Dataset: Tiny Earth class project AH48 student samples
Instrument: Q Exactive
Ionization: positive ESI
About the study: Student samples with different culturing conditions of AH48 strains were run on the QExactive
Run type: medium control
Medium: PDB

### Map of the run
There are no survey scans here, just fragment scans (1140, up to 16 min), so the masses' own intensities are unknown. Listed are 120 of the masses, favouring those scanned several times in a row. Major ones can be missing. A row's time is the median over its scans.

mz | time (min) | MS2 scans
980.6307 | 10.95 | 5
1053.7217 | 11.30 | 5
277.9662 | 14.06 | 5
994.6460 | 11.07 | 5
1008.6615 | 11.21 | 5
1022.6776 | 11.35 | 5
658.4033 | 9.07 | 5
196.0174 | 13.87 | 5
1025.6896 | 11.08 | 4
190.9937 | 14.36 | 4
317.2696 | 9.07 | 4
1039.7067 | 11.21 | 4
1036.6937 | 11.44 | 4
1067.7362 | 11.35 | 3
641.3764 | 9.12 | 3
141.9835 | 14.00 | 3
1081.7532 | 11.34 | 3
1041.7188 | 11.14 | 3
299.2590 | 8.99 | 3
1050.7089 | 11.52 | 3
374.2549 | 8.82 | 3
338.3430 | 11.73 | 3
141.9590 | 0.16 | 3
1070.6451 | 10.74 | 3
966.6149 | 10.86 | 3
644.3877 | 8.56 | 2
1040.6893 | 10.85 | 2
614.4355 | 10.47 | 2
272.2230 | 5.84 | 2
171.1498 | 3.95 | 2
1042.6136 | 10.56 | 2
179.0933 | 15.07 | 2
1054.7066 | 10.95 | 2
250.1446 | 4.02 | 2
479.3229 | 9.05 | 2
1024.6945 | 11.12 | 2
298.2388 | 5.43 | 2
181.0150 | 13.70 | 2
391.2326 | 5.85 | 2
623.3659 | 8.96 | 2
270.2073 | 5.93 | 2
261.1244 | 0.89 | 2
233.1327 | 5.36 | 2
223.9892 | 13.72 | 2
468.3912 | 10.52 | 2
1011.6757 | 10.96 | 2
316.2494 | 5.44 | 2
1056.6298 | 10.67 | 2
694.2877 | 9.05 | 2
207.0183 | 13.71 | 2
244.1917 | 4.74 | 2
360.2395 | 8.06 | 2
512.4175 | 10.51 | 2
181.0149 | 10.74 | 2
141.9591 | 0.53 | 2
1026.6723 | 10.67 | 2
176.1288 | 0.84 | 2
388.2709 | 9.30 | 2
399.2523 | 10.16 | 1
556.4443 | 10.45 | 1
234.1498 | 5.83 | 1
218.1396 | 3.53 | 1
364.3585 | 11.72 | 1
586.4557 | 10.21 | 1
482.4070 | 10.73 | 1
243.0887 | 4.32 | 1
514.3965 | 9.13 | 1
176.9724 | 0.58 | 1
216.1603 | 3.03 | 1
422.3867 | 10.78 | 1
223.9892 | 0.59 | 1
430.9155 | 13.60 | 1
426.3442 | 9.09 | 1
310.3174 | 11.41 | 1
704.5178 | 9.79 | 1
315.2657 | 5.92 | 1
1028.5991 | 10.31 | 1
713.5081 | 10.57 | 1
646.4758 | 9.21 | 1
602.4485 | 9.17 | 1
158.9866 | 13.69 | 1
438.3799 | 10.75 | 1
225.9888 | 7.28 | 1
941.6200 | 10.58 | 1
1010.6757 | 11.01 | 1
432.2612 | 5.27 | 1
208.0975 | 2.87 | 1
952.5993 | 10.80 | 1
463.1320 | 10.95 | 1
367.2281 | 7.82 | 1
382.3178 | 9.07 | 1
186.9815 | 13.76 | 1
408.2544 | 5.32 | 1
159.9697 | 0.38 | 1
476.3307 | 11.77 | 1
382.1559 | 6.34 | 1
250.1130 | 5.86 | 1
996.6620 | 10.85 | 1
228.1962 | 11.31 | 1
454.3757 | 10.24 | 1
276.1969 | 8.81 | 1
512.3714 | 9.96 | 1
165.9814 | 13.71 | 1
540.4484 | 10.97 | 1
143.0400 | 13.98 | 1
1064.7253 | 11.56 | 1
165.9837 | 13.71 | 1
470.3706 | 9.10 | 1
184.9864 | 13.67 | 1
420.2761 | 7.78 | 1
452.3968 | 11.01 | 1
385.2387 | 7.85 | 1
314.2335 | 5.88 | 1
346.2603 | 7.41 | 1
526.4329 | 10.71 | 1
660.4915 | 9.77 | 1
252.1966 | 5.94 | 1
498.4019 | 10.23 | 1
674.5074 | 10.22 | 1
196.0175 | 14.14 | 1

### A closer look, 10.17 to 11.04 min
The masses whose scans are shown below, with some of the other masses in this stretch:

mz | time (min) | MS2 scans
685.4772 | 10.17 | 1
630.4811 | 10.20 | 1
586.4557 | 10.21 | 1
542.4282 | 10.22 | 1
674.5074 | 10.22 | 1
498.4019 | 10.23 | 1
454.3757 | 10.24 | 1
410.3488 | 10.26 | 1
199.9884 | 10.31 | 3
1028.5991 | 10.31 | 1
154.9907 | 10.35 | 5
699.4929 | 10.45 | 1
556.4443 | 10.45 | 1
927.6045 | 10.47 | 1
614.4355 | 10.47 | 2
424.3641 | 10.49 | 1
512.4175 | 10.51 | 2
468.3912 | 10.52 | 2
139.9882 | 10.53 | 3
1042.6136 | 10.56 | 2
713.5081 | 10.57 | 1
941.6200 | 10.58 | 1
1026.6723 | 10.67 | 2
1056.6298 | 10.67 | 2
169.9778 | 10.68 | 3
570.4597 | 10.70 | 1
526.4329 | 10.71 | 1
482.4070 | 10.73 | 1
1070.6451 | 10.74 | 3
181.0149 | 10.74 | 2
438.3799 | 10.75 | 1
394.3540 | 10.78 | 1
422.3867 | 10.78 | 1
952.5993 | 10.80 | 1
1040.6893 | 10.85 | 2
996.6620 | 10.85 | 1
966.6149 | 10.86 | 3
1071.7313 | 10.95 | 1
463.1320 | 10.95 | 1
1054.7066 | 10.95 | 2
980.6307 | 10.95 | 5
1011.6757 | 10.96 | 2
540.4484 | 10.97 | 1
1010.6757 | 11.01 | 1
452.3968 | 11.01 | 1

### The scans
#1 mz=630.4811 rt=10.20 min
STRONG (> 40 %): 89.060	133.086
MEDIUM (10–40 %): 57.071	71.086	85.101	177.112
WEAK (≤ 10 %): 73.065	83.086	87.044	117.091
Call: Tentatively CCCCCCCCCCCOCCOCCOCCOCCOCCOCCOCCOCCOCCOCCO or a related isomer (C31H64O11, [M+NH4]+). Likely class: Organooxygen compounds.
Annotated peaks:
57.071: C4H9+
71.086: C5H11+
73.065: C4H9O+
85.101: C6H13+
87.044: C4H7O2+
89.060: C4H9O2+
117.091: C6H13O2+
133.086: C6H13O3+
177.112: C8H17O4+

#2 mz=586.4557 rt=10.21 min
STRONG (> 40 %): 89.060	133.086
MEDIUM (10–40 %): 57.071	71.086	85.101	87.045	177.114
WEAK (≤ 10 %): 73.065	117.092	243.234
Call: Tentatively CCCCCCCCCCCOCCOCCOCCOCCOCCOCCOCCOCCOCCO or a related isomer (C29H60O10, [M+NH4]+). Likely class: Organooxygen compounds.
Annotated peaks:
57.071: C4H9+
71.086: C5H11+
73.065: C4H9O+
85.101: C6H13+
87.045: C4H7O2+
89.060: C4H9O2+
117.092: C6H13O2+
133.086: C6H13O3+

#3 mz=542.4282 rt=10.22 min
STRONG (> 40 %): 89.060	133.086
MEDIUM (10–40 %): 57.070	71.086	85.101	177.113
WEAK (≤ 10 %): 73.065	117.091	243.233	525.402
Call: Tentatively CCCCCCCCCCCOCCOCCOCCOCCOCCOCCOCCOCCO or a related isomer (C27H56O9, [M+NH4]+). Likely class: Organooxygen compounds.
Annotated peaks:
57.070: C4H9+
71.086: C5H11+
73.065: C4H9O+
85.101: C6H13+
89.060: C4H9O2+
117.091: C6H13O2+
133.086: C6H13O3+
177.113: C8H17O4+
243.233: C15H31O2+

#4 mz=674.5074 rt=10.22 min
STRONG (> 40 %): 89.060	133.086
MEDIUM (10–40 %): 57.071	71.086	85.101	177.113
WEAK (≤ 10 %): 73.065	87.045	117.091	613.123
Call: Tentatively CCCCCCCCCCCOCCOCCOCCOCCOCCOCCOCCOCCOCCOCCOCCO or a related isomer (C33H68O12, [M+NH4]+). Likely class: Organooxygen compounds.
Annotated peaks:
57.071: C4H9+
71.086: C5H11+
73.065: C4H9O+
85.101: C6H13+
87.045: C4H7O2+
89.060: C4H9O2+
117.091: C6H13O2+
133.086: C6H13O3+
177.113: C8H17O4+

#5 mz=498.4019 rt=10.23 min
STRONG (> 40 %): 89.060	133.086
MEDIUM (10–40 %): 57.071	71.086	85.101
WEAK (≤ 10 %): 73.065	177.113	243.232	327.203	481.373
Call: Tentatively CCCCCCCCCCCOCCOCCOCCOCCOCCOCCOCCO or a related isomer (C25H52O8, [M+NH4]+). Likely class: Organooxygen compounds.
Annotated peaks:
57.071: C4H9+
71.086: C5H11+
73.065: C4H9O+
85.101: C6H13+
89.060: C4H9O2+
133.086: C6H13O3+
177.113: C8H17O4+
243.232: C15H31O2+
327.203: C14H31O8+ (loss of C11H25N)
481.373: C25H53O8+ (loss of NH3)

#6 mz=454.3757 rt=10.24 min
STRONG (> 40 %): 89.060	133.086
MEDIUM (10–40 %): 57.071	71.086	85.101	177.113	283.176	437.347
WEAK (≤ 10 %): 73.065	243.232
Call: Tentatively CCCCCCCCCCCOCCOCCOCCOCCOCCOCCO or a related isomer (C23H48O7, [M+NH4]+). Likely class: Organooxygen compounds.
Annotated peaks:
57.071: C4H9+
71.086: C5H11+
73.065: C4H9O+
85.101: C6H13+
89.060: C4H9O2+
133.086: C6H13O3+
177.113: C8H17O4+
243.232: C15H31O2+
283.176: C12H27O7+ (loss of C11H25N)
437.347: C23H49O7+ (loss of NH3)

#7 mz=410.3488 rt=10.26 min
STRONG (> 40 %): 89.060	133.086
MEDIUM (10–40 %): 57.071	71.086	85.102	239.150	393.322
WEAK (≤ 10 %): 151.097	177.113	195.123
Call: Tentatively 2-[2-[2-[2-(2-undecoxyethoxy)ethoxy]ethoxy]ethoxy]ethanol, CCCCCCCCCCCOCCOCCOCCOCCOCCO or a related isomer (C21H44O6, [M+NH4]+). Likely class: Organooxygen compounds.
Annotated peaks:
57.071: C4H9+
71.086: C5H11+
85.102: C6H13+
151.097: C6H15O4+
195.123: C8H19O5+
239.150: C10H23O6+ (loss of C11H25N)
393.322: C21H45O6+ (loss of NH3)

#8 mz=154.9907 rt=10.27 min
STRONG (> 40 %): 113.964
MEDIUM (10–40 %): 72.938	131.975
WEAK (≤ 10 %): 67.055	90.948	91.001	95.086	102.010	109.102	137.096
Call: Likely iron adduct ion: FeC4H7N2O+.

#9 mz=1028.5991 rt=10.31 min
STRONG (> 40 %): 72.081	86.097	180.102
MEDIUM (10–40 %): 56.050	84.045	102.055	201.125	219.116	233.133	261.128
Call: Unassigned.

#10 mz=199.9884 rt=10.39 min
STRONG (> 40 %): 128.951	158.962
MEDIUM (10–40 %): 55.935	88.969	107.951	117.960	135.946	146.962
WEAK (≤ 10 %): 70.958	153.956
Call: Reads as inorganic or metal-containing ion.

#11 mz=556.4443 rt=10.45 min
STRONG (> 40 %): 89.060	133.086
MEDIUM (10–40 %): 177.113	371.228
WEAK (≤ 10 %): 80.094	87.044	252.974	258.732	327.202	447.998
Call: [M+NH4]+ of C28H58O9; probably Octaethylene glycol monododecyl ether, CCCCCCCCCCCCOCCOCCOCCOCCOCCOCCOCCOCCO or a near isomer. Likely class: Organooxygen compounds.
Annotated peaks:
87.044: C4H7O2+
89.060: C4H9O2+
133.086: C6H13O3+
177.113: C8H17O4+
371.228: C16H35O9+ (loss of C12H27N)

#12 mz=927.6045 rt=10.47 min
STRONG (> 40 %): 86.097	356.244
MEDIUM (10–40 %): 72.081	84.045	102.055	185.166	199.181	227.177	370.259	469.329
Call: C46H83N6O13+; most likely C46H82N6O13 as [M+H]+. No structure assigned.
Annotated peaks:
72.081: C4H10N+
84.045: C4H6NO+
86.097: C5H12N+
102.055: C4H8NO2+
185.166: C10H21N2O+
199.181: C11H23N2O+
227.177: C12H23N2O2+
356.244: C19H34NO5+
370.259: C20H36NO5+

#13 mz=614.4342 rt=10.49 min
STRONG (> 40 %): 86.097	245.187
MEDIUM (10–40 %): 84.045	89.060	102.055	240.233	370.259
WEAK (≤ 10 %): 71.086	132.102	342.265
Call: Unassigned.

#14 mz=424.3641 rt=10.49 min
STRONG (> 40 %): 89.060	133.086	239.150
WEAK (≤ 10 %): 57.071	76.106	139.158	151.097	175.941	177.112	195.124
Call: [M+NH4]+ of C22H46O6; probably Laureth-5, CCCCCCCCCCCCOCCOCCOCCOCCOCCO or a near isomer. Likely class: Organooxygen compounds.
Structure candidates for C22H46O6 [M+NH4]+, most likely first:
Laureth-5, CCCCCCCCCCCCOCCOCCOCCOCCOCCO 0.49
CCCCCCCCCCC(C)OCCOCCOCCOCCOCCO 0.17
CCCCCCCCCC(CC)OCCOCCOCCOCCOCCO 0.09
CCCCCCCC(CCCC)OCCOCCOCCOCCOCCO 0.04
not listed 0.21
Annotated peaks:
151.097: C6H15O4+
195.124: C8H19O5+
239.150: C10H23O6+ (loss of C12H27N)

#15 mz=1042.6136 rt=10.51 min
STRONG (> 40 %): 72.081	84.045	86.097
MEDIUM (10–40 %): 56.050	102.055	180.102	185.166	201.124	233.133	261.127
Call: No confident match or formula.

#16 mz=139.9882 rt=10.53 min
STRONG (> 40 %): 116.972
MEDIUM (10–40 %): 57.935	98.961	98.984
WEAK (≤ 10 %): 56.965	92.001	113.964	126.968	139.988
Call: Reads as inorganic or metal-containing ion.

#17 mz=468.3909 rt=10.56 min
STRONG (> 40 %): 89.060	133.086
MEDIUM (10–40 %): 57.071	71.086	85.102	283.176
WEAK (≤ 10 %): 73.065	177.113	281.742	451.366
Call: Tentatively Hexaethylene glycol monododecyl ether, CCCCCCCCCCCCOCCOCCOCCOCCOCCOCCO or a related isomer (C24H50O7, [M+NH4]+). Likely class: Organooxygen compounds.
Annotated peaks:
57.071: C4H9+
71.086: C5H11+
85.102: C6H13+
283.176: C12H27O7+ (loss of C12H27N)

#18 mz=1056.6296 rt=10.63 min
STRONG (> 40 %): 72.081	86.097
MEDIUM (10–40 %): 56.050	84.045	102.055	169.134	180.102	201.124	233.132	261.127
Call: Unassigned.

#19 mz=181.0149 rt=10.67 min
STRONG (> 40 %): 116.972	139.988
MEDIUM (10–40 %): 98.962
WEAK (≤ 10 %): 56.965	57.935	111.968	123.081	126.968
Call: Reads as inorganic or metal-containing ion.

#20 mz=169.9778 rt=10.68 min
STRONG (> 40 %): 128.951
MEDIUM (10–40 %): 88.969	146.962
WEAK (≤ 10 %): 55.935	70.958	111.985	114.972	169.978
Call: Reads as inorganic or metal-containing ion.

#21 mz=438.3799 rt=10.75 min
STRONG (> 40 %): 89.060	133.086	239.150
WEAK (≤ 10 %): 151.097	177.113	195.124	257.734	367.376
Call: C23H52NO6+; most likely C23H48O6 as [M+NH4]+. No structure assigned. Likely class: Organooxygen compounds.
Structure candidates for C23H48O6 [M+NH4]+, most likely first:
2-[2-[2-[2-(2-tridecoxyethoxy)ethoxy]ethoxy]ethoxy]ethanol, CCCCCCCCCCCCCOCCOCCOCCOCCOCCO 0.20
CCCCCCCCCCCC(C)OCCOCCOCCOCCOCCO (in silico) 0.11
not listed 0.69
Annotated peaks:
151.097: C6H15O4+
239.150: C10H23O6+ (loss of C13H29N)

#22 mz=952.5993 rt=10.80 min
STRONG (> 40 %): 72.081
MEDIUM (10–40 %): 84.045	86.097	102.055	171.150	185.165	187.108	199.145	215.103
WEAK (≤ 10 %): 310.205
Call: No annotation.

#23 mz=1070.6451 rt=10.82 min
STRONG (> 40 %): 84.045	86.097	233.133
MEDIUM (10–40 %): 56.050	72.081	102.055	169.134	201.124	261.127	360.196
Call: Best ion formula, uncertain: C52H92N7O14S+.
Annotated peaks:
56.050: C3H6N+
72.081: C4H10N+
84.045: C4H6NO+
86.097: C5H12N+
102.055: C4H8NO2+
169.134: C9H17N2O+
201.124: C9H17N2O3+

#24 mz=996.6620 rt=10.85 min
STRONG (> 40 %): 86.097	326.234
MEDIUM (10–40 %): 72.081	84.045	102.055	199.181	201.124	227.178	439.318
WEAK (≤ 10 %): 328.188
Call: C50H90N7O13+; most likely C50H86N6O13 as [M+NH4]+. No structure assigned.
Annotated peaks:
72.081: C4H10N+
84.045: C4H6NO+
86.097: C5H12N+
102.055: C4H8NO2+
199.181: C11H23N2O+
201.124: C9H17N2O3+

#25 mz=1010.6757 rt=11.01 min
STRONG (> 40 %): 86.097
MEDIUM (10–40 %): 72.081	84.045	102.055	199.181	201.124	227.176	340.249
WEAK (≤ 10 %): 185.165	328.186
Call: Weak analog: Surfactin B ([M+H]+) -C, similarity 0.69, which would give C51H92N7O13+.

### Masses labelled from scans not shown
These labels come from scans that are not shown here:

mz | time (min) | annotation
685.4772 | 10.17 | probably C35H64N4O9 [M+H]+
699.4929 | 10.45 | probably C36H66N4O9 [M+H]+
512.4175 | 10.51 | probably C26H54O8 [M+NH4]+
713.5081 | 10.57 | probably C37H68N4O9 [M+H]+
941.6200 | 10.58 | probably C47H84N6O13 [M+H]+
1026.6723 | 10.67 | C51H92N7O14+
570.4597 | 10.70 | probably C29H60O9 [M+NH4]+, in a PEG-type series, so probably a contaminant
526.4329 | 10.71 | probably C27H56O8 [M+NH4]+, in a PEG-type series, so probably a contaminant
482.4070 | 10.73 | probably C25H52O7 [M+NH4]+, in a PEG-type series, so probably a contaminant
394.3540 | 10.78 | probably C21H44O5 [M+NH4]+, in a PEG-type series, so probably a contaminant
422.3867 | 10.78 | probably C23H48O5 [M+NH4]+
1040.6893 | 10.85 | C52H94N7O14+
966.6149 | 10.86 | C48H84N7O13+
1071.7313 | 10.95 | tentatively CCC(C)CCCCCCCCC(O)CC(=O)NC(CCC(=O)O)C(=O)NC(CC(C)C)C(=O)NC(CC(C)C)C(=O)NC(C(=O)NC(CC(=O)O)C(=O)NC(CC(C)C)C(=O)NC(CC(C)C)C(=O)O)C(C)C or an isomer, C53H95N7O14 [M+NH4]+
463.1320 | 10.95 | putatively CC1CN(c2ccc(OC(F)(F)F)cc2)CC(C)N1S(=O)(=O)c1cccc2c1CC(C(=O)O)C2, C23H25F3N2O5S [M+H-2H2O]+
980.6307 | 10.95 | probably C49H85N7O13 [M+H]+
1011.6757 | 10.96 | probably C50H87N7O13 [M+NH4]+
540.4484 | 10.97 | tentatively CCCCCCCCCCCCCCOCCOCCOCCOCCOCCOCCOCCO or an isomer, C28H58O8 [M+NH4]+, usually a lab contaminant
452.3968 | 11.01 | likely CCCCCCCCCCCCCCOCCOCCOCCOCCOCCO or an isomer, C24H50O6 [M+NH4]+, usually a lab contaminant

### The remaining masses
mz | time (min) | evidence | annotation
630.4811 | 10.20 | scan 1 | tentatively CCCCCCCCCCCOCCOCCOCCOCCOCCOCCOCCOCCOCCOCCO or an isomer, C31H64O11 [M+NH4]+, usually a lab contaminant
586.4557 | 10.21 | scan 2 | tentatively CCCCCCCCCCCOCCOCCOCCOCCOCCOCCOCCOCCOCCO or an isomer, C29H60O10 [M+NH4]+, usually a lab contaminant
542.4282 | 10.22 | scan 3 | tentatively CCCCCCCCCCCOCCOCCOCCOCCOCCOCCOCCOCCO or an isomer, C27H56O9 [M+NH4]+, usually a lab contaminant
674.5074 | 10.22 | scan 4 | tentatively CCCCCCCCCCCOCCOCCOCCOCCOCCOCCOCCOCCOCCOCCOCCO or an isomer, C33H68O12 [M+NH4]+, usually a lab contaminant
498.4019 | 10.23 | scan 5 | tentatively CCCCCCCCCCCOCCOCCOCCOCCOCCOCCOCCO or an isomer, C25H52O8 [M+NH4]+, usually a lab contaminant
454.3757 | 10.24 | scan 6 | tentatively CCCCCCCCCCCOCCOCCOCCOCCOCCOCCO or an isomer, C23H48O7 [M+NH4]+, usually a lab contaminant
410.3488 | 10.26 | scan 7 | tentatively 2-[2-[2-[2-(2-undecoxyethoxy)ethoxy]ethoxy]ethoxy]ethanol or an isomer, C21H44O6 [M+NH4]+, usually a lab contaminant
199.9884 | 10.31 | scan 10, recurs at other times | probably an inorganic or metal-containing ion (perhaps background, or a peak's tail)
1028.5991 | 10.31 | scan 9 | unknown
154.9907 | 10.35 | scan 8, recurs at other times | probably an iron adduct ion (perhaps background, or a peak's tail)
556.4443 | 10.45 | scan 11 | likely Octaethylene glycol monododecyl ether or an isomer, C28H58O9 [M+NH4]+, usually a lab contaminant
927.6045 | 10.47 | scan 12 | probably C46H82N6O13 [M+H]+
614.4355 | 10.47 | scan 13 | unknown
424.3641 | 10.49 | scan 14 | likely Laureth-5 or an isomer, C22H46O6 [M+NH4]+, usually a lab contaminant
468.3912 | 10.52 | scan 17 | tentatively Hexaethylene glycol monododecyl ether or an isomer, C24H50O7 [M+NH4]+, usually a lab contaminant
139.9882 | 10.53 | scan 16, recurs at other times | probably an inorganic or metal-containing ion (perhaps background, or a peak's tail)
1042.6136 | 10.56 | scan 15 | unknown
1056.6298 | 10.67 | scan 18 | unknown
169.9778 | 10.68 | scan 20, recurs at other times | probably an inorganic or metal-containing ion (perhaps background, or a peak's tail)
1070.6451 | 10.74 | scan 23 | tentatively C52H92N7O14S+
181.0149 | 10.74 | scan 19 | probably an inorganic or metal-containing ion
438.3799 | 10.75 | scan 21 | probably C23H48O6 [M+NH4]+, in a PEG-type series, so probably a contaminant
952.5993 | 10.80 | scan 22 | unknown
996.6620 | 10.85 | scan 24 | probably C50H86N6O13 [M+NH4]+
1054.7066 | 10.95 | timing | probably [M+H]+ of the molecule that gives 1071.7313 (C53H95N7O14)
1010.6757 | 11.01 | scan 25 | unknown

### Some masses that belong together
- At 10.95 min, 2 masses probably come from one molecule, tentatively CCC(C)CCCCCCCCC(O)CC(=O)NC(CCC(=O)O)C(=O)NC(CC(C)C)C(=O)NC(CC(C)C)C(=O)NC(C(=O)NC(CC(=O)O)C(=O)NC(CC(C)C)C(=O)NC(CC(C)C)C(=O)O)C(C)C or an isomer (C53H95N7O14): 1071.7313 [M+NH4]+ and 1054.7066 [M+H]+.